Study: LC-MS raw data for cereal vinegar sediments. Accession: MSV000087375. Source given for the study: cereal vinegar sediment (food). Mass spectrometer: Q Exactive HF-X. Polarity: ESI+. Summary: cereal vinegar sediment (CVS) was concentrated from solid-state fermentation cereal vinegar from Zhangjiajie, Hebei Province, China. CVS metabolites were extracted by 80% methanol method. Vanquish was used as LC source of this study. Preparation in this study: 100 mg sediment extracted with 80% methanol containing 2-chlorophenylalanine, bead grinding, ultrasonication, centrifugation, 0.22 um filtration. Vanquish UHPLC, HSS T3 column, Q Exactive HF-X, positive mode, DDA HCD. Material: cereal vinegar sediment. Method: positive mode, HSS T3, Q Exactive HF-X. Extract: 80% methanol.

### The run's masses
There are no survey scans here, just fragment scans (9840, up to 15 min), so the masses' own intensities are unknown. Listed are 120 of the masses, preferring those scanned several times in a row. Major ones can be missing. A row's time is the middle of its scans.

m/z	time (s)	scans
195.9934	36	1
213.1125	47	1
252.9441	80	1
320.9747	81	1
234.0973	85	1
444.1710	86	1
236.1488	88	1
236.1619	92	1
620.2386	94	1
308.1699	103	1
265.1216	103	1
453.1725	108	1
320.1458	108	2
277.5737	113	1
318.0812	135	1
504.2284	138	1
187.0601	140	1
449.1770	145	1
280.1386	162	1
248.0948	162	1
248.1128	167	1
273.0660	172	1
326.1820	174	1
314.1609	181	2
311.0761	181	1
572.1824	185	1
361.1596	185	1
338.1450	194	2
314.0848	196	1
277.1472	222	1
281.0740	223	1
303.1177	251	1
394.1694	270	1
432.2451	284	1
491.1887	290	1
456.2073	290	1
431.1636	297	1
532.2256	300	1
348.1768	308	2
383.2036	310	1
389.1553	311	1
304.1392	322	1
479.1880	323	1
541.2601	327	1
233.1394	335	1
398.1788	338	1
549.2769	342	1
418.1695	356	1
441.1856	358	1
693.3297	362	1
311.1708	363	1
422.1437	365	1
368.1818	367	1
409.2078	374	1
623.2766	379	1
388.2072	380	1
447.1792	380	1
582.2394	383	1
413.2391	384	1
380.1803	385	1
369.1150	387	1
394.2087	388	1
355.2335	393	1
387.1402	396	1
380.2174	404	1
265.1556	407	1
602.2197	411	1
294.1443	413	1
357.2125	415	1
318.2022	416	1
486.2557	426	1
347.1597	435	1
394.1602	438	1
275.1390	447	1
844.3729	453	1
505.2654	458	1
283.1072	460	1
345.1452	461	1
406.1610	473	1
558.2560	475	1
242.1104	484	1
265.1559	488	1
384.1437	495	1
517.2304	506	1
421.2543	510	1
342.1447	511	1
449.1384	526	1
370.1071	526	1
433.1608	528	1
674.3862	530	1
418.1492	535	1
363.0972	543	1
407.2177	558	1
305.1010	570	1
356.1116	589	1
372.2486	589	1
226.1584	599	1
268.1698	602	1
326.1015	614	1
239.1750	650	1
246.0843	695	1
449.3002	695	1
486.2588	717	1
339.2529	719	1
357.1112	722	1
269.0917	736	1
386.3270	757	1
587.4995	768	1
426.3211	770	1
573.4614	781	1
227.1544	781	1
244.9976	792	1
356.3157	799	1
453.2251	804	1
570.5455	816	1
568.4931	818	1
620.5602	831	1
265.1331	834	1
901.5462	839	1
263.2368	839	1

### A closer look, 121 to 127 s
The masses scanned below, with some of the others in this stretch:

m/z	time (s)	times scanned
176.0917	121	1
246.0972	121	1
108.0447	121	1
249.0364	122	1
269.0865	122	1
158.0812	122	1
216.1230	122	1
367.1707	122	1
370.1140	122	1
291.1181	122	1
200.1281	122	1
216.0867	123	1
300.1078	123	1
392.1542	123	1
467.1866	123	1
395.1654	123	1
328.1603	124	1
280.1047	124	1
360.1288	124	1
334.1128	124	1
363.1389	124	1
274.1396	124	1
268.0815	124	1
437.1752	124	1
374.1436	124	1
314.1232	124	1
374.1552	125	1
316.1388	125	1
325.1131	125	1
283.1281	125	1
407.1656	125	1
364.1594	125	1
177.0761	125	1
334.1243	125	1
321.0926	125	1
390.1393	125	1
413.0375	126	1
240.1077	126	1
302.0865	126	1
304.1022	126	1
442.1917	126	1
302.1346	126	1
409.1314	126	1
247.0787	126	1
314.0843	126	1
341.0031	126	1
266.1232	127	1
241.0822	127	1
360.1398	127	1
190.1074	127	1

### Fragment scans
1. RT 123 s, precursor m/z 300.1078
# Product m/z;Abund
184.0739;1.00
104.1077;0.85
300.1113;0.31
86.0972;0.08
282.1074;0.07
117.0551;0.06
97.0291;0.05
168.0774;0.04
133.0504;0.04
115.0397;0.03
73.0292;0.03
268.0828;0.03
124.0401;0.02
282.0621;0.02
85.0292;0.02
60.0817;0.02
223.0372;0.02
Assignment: Tentative formulas, best first: C13H18NO7+ 0.87. Assuming C13H18NO7+: fragment formulas: 133.0504 C5H9O4+, 117.0551 C5H9O3+, 104.1077 C5H14NO+, 97.0291 C5H5O2+, 86.0972 C5H12N+. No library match.

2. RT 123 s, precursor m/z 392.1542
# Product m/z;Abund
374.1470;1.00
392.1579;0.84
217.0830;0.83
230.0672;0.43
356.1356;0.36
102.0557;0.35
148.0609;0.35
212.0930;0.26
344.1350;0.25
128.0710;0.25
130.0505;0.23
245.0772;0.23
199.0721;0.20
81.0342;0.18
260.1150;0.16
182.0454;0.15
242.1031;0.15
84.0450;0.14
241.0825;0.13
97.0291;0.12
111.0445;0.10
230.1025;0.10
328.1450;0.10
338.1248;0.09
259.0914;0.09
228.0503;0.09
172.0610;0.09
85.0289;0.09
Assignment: Mass differences fit 2 H2O to 356.1356, C6H10O5 to 230.1025, C6H12O6 to 212.0930. Small ions: 148.0609 C5H10NO4+, 130.0505 C5H8NO3+, 128.0710 C6H10NO2+, 111.0445 C6H7O2+, 102.0557 C4H8NO2+, 97.0291 C5H5O2+, 85.0289 C4H5O2+, 84.0450 C4H6NO+, 81.0342 C5H5O+. No confident formula. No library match.

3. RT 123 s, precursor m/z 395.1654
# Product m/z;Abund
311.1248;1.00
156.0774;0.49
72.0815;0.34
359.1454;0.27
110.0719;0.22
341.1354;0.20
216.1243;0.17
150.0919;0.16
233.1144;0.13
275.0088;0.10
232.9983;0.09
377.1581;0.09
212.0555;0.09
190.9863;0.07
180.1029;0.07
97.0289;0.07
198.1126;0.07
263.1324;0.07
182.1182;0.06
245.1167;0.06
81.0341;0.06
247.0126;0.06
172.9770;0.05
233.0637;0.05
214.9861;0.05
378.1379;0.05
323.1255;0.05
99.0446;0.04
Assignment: Likely formula C15H26N2O10 ([M+H]+, ion C15H27N2O10+). (p = 0.89).
Possible structures for C15H26N2O10 [M+H]+ (probability):
CC(C)C(NCC1(O)OCC(O)C(O)C1O)C(=O)NC(CC(=O)O)C(=O)O, p=0.14
other, p=0.86
Annotated peaks:
377.1581 C15H25N2O9+ loss of H2O
359.1454 C15H23N2O8+ loss of 2 H2O
341.1354 C15H21N2O7+ loss of 3 H2O
323.1255 C15H19N2O6+
311.1248 C14H19N2O6+
233.1144 C9H17N2O5+ loss of C6H10O5
216.1243 C10H18NO4+ loss of C5H9NO6
212.0555 C9H10NO5+
198.1126 C10H16NO3+ loss of C5H11NO7
182.1182 C10H16NO2+
180.1029 C10H14NO2+
150.0919 C9H12NO+
99.0446 C5H7O2+
97.0289 C5H5O2+
81.0341 C5H5O+
72.0815 C4H10N+

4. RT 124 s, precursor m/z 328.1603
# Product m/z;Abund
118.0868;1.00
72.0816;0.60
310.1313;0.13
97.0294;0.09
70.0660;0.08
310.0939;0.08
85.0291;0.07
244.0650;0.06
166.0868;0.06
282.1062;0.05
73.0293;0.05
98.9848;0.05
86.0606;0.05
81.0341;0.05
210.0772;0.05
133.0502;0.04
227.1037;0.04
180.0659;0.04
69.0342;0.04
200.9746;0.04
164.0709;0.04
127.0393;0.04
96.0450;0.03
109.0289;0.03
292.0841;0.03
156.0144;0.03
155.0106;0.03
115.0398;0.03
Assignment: Tentative composition C12H26NO9+. Another ion of the same compound would help confirm this. (p = 0.50).
Annotated peaks:
210.0772 C10H12NO4+
180.0659 C9H10NO3+
166.0868 C9H12NO2+
133.0502 C5H9O4+ loss of C7H17NO5
118.0868 C5H12NO2+
97.0294 C5H5O2+
86.0606 C4H8NO+
85.0291 C4H5O2+
81.0341 C5H5O+
73.0293 C3H5O2+
72.0816 C4H10N+
70.0660 C4H8N+

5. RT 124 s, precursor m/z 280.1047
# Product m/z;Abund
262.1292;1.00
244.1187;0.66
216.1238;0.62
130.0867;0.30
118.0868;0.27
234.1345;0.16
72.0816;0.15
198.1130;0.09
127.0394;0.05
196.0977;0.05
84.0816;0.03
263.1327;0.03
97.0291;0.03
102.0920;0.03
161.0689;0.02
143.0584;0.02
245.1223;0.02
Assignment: Small ions: 130.0867 C6H12NO2+, 127.0394 C6H7O3+, 118.0868 C5H12NO2+, 72.0816 C4H10N+. No confident formula. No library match.

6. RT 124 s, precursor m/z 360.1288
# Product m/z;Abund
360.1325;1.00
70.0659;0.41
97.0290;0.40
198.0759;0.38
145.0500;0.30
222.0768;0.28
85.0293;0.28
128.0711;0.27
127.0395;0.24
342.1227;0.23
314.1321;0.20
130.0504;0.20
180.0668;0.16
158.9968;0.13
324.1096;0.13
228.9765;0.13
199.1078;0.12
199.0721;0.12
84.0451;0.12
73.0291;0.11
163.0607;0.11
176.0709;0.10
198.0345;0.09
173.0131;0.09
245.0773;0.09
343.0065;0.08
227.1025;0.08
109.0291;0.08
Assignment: Mass differences fit 2 H2O to 324.1096, C6H10O5 to 198.0759, C6H12O6 to 180.0668. Small ions: 163.0607 C6H11O5+, 130.0504 C5H8NO3+, 128.0711 C6H10NO2+, 127.0395 C6H7O3+, 109.0291 C6H5O2+, 97.0290 C5H5O2+, 85.0293 C4H5O2+, 84.0451 C4H6NO+, 73.0291 C3H5O2+, 70.0659 C4H8N+. Often a marker: 163.0607 (hexose oxonium), 84.0451 (glutamate or glutamine fragment), 70.0659 (proline immonium); isomers are possible. No confident formula. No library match.

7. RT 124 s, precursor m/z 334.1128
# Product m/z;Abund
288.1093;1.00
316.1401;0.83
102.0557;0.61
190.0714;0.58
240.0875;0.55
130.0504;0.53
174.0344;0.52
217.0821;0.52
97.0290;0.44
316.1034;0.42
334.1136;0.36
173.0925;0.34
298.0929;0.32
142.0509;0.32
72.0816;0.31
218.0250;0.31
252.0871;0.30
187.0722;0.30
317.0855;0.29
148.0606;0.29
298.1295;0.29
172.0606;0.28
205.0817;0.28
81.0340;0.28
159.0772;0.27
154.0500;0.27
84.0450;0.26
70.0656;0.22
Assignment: Mass differences fit H2O to 316.1034, 2 H2O to 298.0929, CH2O2 to 288.1093, C6H10O5 to 172.0606. Small ions: 173.0925 C7H13N2O3+, 159.0772 C6H11N2O3+, 142.0509 C6H8NO3+, 130.0504 C5H8NO3+, 102.0557 C4H8NO2+, 97.0290 C5H5O2+, 84.0450 C4H6NO+, 81.0340 C5H5O+, 72.0816 C4H10N+, 70.0656 C4H8N+. Often a marker: 84.0450 (glutamate or glutamine fragment), 70.0656 (proline immonium); isomers are possible. No confident formula. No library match.

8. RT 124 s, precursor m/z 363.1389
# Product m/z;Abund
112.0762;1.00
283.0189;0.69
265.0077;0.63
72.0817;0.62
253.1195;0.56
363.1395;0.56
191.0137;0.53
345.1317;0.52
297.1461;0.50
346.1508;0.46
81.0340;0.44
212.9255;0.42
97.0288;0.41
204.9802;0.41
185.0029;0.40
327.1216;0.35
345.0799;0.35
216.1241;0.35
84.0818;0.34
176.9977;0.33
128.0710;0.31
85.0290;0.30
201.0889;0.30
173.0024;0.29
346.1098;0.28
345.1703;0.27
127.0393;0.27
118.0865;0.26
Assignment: Small ions: 128.0710 C6H10NO2+, 127.0393 C6H7O3+, 118.0865 C5H12NO2+, 112.0762 C6H10NO+, 97.0288 C5H5O2+, 85.0290 C4H5O2+, 81.0340 C5H5O+. No confident formula. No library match.

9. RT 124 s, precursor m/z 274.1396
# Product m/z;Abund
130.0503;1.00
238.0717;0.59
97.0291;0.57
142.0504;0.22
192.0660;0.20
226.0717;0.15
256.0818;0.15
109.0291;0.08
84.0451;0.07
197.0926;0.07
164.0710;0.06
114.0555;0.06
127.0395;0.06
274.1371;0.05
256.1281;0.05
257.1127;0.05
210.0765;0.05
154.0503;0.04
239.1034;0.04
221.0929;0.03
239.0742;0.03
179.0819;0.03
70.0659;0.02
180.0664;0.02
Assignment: Small ions: 142.0504 C6H8NO3+, 130.0503 C5H8NO3+, 127.0395 C6H7O3+, 114.0555 C5H8NO2+, 109.0291 C6H5O2+, 97.0291 C5H5O2+, 84.0451 C4H6NO+. No confident formula. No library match.

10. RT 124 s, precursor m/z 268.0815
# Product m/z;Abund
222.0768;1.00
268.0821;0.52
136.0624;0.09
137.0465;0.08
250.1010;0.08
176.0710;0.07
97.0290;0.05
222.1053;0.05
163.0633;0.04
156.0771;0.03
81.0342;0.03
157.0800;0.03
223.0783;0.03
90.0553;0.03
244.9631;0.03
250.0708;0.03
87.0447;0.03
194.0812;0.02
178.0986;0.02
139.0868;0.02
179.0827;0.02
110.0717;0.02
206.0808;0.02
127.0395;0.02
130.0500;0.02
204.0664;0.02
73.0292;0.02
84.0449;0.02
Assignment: Likely formula C12H13NO6 ([M+H]+, ion C12H14NO6+). (p = 0.74).
Annotated peaks:
268.0821 C12H14NO6+ precursor
222.0768 C11H12NO4+ loss of CH2O2
176.0710 C10H10NO2+ loss of C2H4O4
97.0290 C5H5O2+ loss of C7H9NO4

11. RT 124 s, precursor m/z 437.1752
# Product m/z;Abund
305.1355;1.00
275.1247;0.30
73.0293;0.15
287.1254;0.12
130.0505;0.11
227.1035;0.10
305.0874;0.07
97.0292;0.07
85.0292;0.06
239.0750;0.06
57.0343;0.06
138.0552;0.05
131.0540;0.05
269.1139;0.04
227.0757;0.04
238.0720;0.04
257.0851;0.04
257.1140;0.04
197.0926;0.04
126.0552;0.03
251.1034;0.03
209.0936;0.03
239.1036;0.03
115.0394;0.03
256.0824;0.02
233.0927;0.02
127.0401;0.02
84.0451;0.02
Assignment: Likely formula C17H28N2O11 ([M+H]+, ion C17H29N2O11+). (p = 0.72).
Annotated peaks:
305.1355 C12H21N2O7+ loss of C5H8O4
305.0874 C12H17O9+ loss of C5H12N2O2
287.1254 C12H19N2O6+ loss of C5H10O5
275.1247 C11H19N2O6+ loss of C6H10O5
269.1139 C12H17N2O5+ loss of C5H12O6
227.1035 C10H15N2O4+
138.0552 C7H8NO2+
130.0505 C5H8NO3+
97.0292 C5H5O2+
85.0292 C4H5O2+
73.0293 C3H5O2+
57.0343 C3H5O+

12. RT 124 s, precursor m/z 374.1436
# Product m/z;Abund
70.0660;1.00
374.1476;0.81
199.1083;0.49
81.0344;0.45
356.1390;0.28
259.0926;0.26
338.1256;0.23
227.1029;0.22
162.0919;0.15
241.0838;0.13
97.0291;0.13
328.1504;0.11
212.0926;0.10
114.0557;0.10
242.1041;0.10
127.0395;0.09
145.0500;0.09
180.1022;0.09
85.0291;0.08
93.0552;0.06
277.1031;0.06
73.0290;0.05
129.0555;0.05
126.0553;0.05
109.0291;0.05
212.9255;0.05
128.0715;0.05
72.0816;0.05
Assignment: Mass differences fit C6H10O5 to 212.0926. Small ions: 145.0500 C6H9O4+, 129.0555 C6H9O3+, 128.0715 C6H10NO2+, 127.0395 C6H7O3+, 126.0553 C6H8NO2+, 114.0557 C5H8NO2+, 109.0291 C6H5O2+, 97.0291 C5H5O2+, 93.0552 C3H9O3+, 85.0291 C4H5O2+, 81.0344 C5H5O+, 73.0290 C3H5O2+, 72.0816 C4H10N+, 70.0660 C4H8N+. Often a marker: 70.0660 (proline immonium); isomers are possible. No confident formula. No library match.

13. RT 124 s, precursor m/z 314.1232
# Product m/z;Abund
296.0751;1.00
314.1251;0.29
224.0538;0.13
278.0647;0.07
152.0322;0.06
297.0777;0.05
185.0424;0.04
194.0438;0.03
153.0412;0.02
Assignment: Tentative composition C14H20NO7+. Another ion of the same compound would help confirm this.

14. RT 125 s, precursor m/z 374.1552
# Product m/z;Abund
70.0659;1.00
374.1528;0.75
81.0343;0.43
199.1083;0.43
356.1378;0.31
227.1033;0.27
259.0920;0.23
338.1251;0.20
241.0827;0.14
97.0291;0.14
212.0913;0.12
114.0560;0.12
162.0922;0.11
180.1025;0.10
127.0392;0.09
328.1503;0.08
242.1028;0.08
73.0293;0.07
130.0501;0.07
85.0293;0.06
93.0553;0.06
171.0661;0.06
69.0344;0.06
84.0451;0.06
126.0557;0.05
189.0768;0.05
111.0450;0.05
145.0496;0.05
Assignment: Small ions: 171.0661 C8H11O4+, 130.0501 C5H8NO3+, 127.0392 C6H7O3+, 126.0557 C6H8NO2+, 114.0560 C5H8NO2+, 111.0450 C6H7O2+, 97.0291 C5H5O2+, 93.0553 C3H9O3+, 85.0293 C4H5O2+, 84.0451 C4H6NO+, 81.0343 C5H5O+, 70.0659 C4H8N+. Often a marker: 70.0659 (proline immonium); isomers are possible. Tentative formulas, best first: C15H24N3O8+ 0.43. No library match.

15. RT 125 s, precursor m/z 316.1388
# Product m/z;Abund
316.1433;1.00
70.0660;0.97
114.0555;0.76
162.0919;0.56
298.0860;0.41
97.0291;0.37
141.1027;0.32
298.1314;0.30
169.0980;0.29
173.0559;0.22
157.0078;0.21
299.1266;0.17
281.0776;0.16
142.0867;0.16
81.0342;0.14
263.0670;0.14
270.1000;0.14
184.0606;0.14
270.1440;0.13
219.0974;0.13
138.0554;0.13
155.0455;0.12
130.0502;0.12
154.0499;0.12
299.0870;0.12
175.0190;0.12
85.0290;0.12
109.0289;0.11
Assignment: Small ions: 169.0980 C8H13N2O2+, 155.0455 C6H7N2O3+, 142.0867 C7H12NO2+, 141.1027 C7H13N2O+, 138.0554 C7H8NO2+, 130.0502 C5H8NO3+, 114.0555 C5H8NO2+, 109.0289 C6H5O2+, 97.0291 C5H5O2+, 85.0290 C4H5O2+, 81.0342 C5H5O+, 70.0660 C4H8N+. Often a marker: 70.0660 (proline immonium); isomers are possible. No confident formula. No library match.

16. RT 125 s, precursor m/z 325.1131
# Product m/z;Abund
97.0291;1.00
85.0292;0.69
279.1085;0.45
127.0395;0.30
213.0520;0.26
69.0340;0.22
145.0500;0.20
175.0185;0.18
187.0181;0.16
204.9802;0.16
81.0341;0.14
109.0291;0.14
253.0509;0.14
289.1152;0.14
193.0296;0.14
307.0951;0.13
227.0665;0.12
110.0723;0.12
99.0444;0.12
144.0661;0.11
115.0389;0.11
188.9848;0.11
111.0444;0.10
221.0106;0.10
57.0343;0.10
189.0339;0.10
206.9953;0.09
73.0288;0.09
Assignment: Mass differences fit CH2O2 to 279.1085, C6H12O6 to 145.0500. Small ions: 145.0500 C6H9O4+, 144.0661 C6H10NO3+, 127.0395 C6H7O3+, 111.0444 C6H7O2+, 110.0723 C5H8N3+, 109.0291 C6H5O2+, 99.0444 C5H7O2+, 97.0291 C5H5O2+, 85.0292 C4H5O2+, 81.0341 C5H5O+, 73.0288 C3H5O2+, 69.0340 C4H5O+. No confident formula. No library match.

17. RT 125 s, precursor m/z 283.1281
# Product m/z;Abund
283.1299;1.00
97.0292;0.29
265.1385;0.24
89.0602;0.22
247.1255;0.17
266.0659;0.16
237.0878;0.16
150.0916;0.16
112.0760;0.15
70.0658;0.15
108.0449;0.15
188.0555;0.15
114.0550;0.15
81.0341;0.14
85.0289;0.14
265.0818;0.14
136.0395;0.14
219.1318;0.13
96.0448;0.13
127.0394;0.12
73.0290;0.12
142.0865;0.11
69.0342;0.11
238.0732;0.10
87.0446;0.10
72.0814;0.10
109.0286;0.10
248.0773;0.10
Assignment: Mass differences fit C2H6O to 237.0878. Small ions: 150.0916 C9H12NO+, 142.0865 C7H12NO2+, 136.0395 C7H6NO2+, 127.0394 C6H7O3+, 114.0550 C5H8NO2+, 112.0760 C6H10NO+, 109.0286 C6H5O2+, 108.0449 C6H6NO+, 97.0292 C5H5O2+, 96.0448 C5H6NO+, 89.0602 C4H9O2+, 87.0446 C4H7O2+, 85.0289 C4H5O2+, 81.0341 C5H5O+, 73.0290 C3H5O2+, 72.0814 C4H10N+, 70.0658 C4H8N+, 69.0342 C4H5O+. Often a marker: 89.0602 (polyethylene glycol unit), 70.0658 (proline immonium); isomers are possible. No confident formula. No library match.

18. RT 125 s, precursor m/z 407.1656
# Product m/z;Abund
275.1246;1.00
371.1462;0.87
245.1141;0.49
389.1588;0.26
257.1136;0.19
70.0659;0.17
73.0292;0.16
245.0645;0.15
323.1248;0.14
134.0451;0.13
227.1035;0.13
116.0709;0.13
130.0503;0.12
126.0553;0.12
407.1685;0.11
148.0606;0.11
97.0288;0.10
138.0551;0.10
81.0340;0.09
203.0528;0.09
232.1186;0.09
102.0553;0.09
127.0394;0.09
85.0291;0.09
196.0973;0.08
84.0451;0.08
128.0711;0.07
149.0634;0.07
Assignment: Likely formula C16H26N2O10 ([M+H]+, ion C16H27N2O10+). (p = 0.74).
Annotated peaks:
407.1685 C16H27N2O10+ precursor
371.1462 C16H23N2O8+ loss of 2 H2O
323.1248 C15H19N2O6+
275.1246 C11H19N2O6+ loss of C5H8O4
257.1136 C11H17N2O5+ loss of C5H10O5
245.1141 C10H17N2O5+ loss of C6H10O5
232.1186 C10H18NO5+ loss of C6H9NO5
227.1035 C10H15N2O4+ loss of C6H12O6
203.0528 C3H11N2O8+
196.0973 C10H14NO3+
148.0606 C5H10NO4+
138.0551 C7H8NO2+
134.0451 C4H8NO4+
130.0503 C5H8NO3+
128.0711 C6H10NO2+
127.0394 C6H7O3+
126.0553 C6H8NO2+
116.0709 C5H10NO2+
102.0553 C4H8NO2+
97.0288 C5H5O2+
85.0291 C4H5O2+
84.0451 C4H6NO+
81.0340 C5H5O+
73.0292 C3H5O2+
70.0659 C4H8N+

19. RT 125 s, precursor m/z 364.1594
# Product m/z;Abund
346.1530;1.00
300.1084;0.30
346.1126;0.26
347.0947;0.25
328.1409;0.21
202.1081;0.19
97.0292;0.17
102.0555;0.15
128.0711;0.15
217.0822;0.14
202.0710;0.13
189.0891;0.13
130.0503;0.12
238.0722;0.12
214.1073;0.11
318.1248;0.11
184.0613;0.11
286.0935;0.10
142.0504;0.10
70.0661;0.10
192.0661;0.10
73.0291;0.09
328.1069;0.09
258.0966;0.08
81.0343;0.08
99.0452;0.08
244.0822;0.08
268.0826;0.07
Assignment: Mass differences fit 2 H2O to 328.1409, C6H10O5 to 202.1081. Small ions: 142.0504 C6H8NO3+, 130.0503 C5H8NO3+, 128.0711 C6H10NO2+, 102.0555 C4H8NO2+, 97.0292 C5H5O2+, 81.0343 C5H5O+, 73.0291 C3H5O2+. No confident formula. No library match.

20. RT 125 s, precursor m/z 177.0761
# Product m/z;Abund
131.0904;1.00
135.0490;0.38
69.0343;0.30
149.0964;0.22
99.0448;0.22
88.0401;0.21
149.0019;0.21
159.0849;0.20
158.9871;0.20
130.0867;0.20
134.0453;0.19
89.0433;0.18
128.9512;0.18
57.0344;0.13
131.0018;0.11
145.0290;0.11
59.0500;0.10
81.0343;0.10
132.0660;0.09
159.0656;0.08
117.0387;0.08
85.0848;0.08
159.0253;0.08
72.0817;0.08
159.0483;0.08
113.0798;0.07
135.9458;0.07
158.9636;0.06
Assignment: Tentative composition C7H13O5+. Much of the strong signal is not assigned to this ion.

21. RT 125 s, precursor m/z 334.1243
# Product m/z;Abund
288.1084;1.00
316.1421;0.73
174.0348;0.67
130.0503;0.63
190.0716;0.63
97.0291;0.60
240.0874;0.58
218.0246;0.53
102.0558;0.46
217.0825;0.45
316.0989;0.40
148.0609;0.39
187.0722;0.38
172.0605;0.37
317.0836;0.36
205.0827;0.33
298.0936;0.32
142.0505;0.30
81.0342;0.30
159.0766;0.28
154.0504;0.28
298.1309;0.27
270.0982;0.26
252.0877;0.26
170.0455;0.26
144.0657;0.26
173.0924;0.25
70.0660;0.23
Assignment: Likely formula C12H19N3O8 ([M+H]+, ion C12H20N3O8+). (p = 0.94).
Annotated peaks:
240.0874 C11H14NO5+ loss of CH6N2O3
217.0825 C8H13N2O5+ loss of C4H7NO3
205.0827 C7H13N2O5+ loss of C5H7NO3
190.0716 C7H12NO5+ loss of C5H8N2O3
187.0722 C7H11N2O4+ loss of C5H9NO4
173.0924 C7H13N2O3+ loss of C5H7NO5
172.0605 C7H10NO4+ loss of C5H10N2O4
170.0455 C7H8NO4+ loss of C5H12N2O4
159.0766 C6H11N2O3+ loss of C6H9NO5
154.0504 C7H8NO3+ loss of C5H12N2O5
148.0609 C5H10NO4+ loss of C7H10N2O4
144.0657 C6H10NO3+ loss of C6H10N2O5
142.0505 C6H8NO3+ loss of C6H12N2O5
130.0503 C5H8NO3+
102.0558 C4H8NO2+
97.0291 C5H5O2+
81.0342 C5H5O+
70.0660 C4H8N+

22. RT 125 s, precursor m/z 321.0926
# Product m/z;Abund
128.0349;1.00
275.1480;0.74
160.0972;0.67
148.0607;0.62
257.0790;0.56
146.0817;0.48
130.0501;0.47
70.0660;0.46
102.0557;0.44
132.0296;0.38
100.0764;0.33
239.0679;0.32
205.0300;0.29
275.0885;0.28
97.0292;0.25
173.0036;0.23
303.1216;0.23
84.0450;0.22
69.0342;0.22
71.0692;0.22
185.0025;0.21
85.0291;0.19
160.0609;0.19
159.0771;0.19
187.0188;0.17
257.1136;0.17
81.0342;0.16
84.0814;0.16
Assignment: Mass differences fit CH2O2 to 275.0885, CH2O2 + H2O to 257.0790. Small ions: 160.0972 C7H14NO3+, 159.0771 C6H11N2O3+, 146.0817 C6H12NO3+, 130.0501 C5H8NO3+, 128.0349 C5H6NO3+, 102.0557 C4H8NO2+, 100.0764 C5H10NO+, 97.0292 C5H5O2+, 85.0291 C4H5O2+, 84.0814 C5H10N+, 84.0450 C4H6NO+, 81.0342 C5H5O+, 70.0660 C4H8N+, 69.0342 C4H5O+. Often a marker: 84.0814 (lysine or pipecolate immonium), 84.0450 (glutamate or glutamine fragment), 70.0660 (proline immonium); isomers are possible. No confident formula. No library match.

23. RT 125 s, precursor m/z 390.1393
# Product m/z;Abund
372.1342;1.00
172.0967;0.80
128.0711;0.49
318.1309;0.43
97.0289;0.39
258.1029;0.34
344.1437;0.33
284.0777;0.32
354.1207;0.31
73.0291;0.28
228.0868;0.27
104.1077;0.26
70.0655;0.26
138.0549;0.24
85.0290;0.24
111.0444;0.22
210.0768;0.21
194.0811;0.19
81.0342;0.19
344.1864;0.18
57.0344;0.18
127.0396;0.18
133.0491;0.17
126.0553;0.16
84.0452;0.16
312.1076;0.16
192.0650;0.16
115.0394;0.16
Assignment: Mass differences fit 2 H2O to 354.1207, C6H10O5 to 228.0868, C6H12O6 to 210.0768. Small ions: 128.0711 C6H10NO2+, 127.0396 C6H7O3+, 126.0553 C6H8NO2+, 115.0394 C5H7O3+, 111.0444 C6H7O2+, 104.1077 C5H14NO+, 97.0289 C5H5O2+, 85.0290 C4H5O2+, 84.0452 C4H6NO+, 81.0342 C5H5O+, 73.0291 C3H5O2+, 70.0655 C4H8N+. Often a marker: 104.1077 (choline), 84.0452 (glutamate or glutamine fragment), 70.0655 (proline immonium); isomers are possible. No confident formula. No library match.

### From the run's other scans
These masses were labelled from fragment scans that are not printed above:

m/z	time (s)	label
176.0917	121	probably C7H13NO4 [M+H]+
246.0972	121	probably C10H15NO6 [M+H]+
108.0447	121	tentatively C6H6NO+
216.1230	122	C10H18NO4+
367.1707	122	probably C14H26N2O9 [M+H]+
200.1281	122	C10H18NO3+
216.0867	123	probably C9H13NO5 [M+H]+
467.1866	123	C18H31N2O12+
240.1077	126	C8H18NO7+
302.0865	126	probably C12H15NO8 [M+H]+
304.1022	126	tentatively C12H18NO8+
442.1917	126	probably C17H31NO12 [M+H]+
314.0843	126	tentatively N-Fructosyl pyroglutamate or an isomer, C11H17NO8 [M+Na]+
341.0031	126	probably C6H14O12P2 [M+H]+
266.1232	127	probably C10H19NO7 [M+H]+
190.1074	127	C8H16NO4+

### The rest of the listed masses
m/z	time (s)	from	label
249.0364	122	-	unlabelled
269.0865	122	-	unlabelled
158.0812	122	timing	probably [M+H-H2O]+ of the molecule that gives 176.0917 (C7H13NO4)
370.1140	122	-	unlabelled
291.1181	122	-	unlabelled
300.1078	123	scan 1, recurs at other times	unlabelled (perhaps background, or a peak's tail)
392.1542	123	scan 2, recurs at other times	unlabelled (perhaps background, or a peak's tail)
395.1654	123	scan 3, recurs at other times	probably C15H26N2O10 [M+H]+ (perhaps background, or a peak's tail)
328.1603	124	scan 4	tentatively C12H26NO9+
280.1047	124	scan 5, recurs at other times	unlabelled (perhaps background, or a peak's tail)
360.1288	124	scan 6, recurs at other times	unlabelled (perhaps background, or a peak's tail)
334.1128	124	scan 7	unlabelled
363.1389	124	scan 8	unlabelled
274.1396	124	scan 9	unlabelled
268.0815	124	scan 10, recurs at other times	probably C12H13NO6 [M+H]+ (perhaps background, or a peak's tail)
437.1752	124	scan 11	probably C17H28N2O11 [M+H]+
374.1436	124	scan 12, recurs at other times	unlabelled (perhaps background, or a peak's tail)
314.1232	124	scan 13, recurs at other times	tentatively C14H20NO7+ (perhaps background, or a peak's tail)
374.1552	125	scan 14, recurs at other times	unlabelled (perhaps background, or a peak's tail)
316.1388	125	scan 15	unlabelled
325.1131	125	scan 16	unlabelled
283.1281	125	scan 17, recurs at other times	unlabelled (perhaps background, or a peak's tail)
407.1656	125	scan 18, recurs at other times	probably C16H26N2O10 [M+H]+ (perhaps background, or a peak's tail)
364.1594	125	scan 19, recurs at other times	unlabelled (perhaps background, or a peak's tail)
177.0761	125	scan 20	tentatively C7H13O5+ (the spectrum may be mixed)
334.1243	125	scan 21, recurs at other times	probably C12H19N3O8 [M+H]+ (perhaps background, or a peak's tail)
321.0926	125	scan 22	unlabelled
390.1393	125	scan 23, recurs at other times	unlabelled (perhaps background, or a peak's tail)
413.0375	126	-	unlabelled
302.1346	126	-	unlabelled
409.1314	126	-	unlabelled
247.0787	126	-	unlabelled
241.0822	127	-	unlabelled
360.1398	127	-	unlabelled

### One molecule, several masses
- At 121 s, 2 masses probably come from one molecule, C7H13NO4: 176.0917 [M+H]+ and 158.0812 [M+H-H2O]+.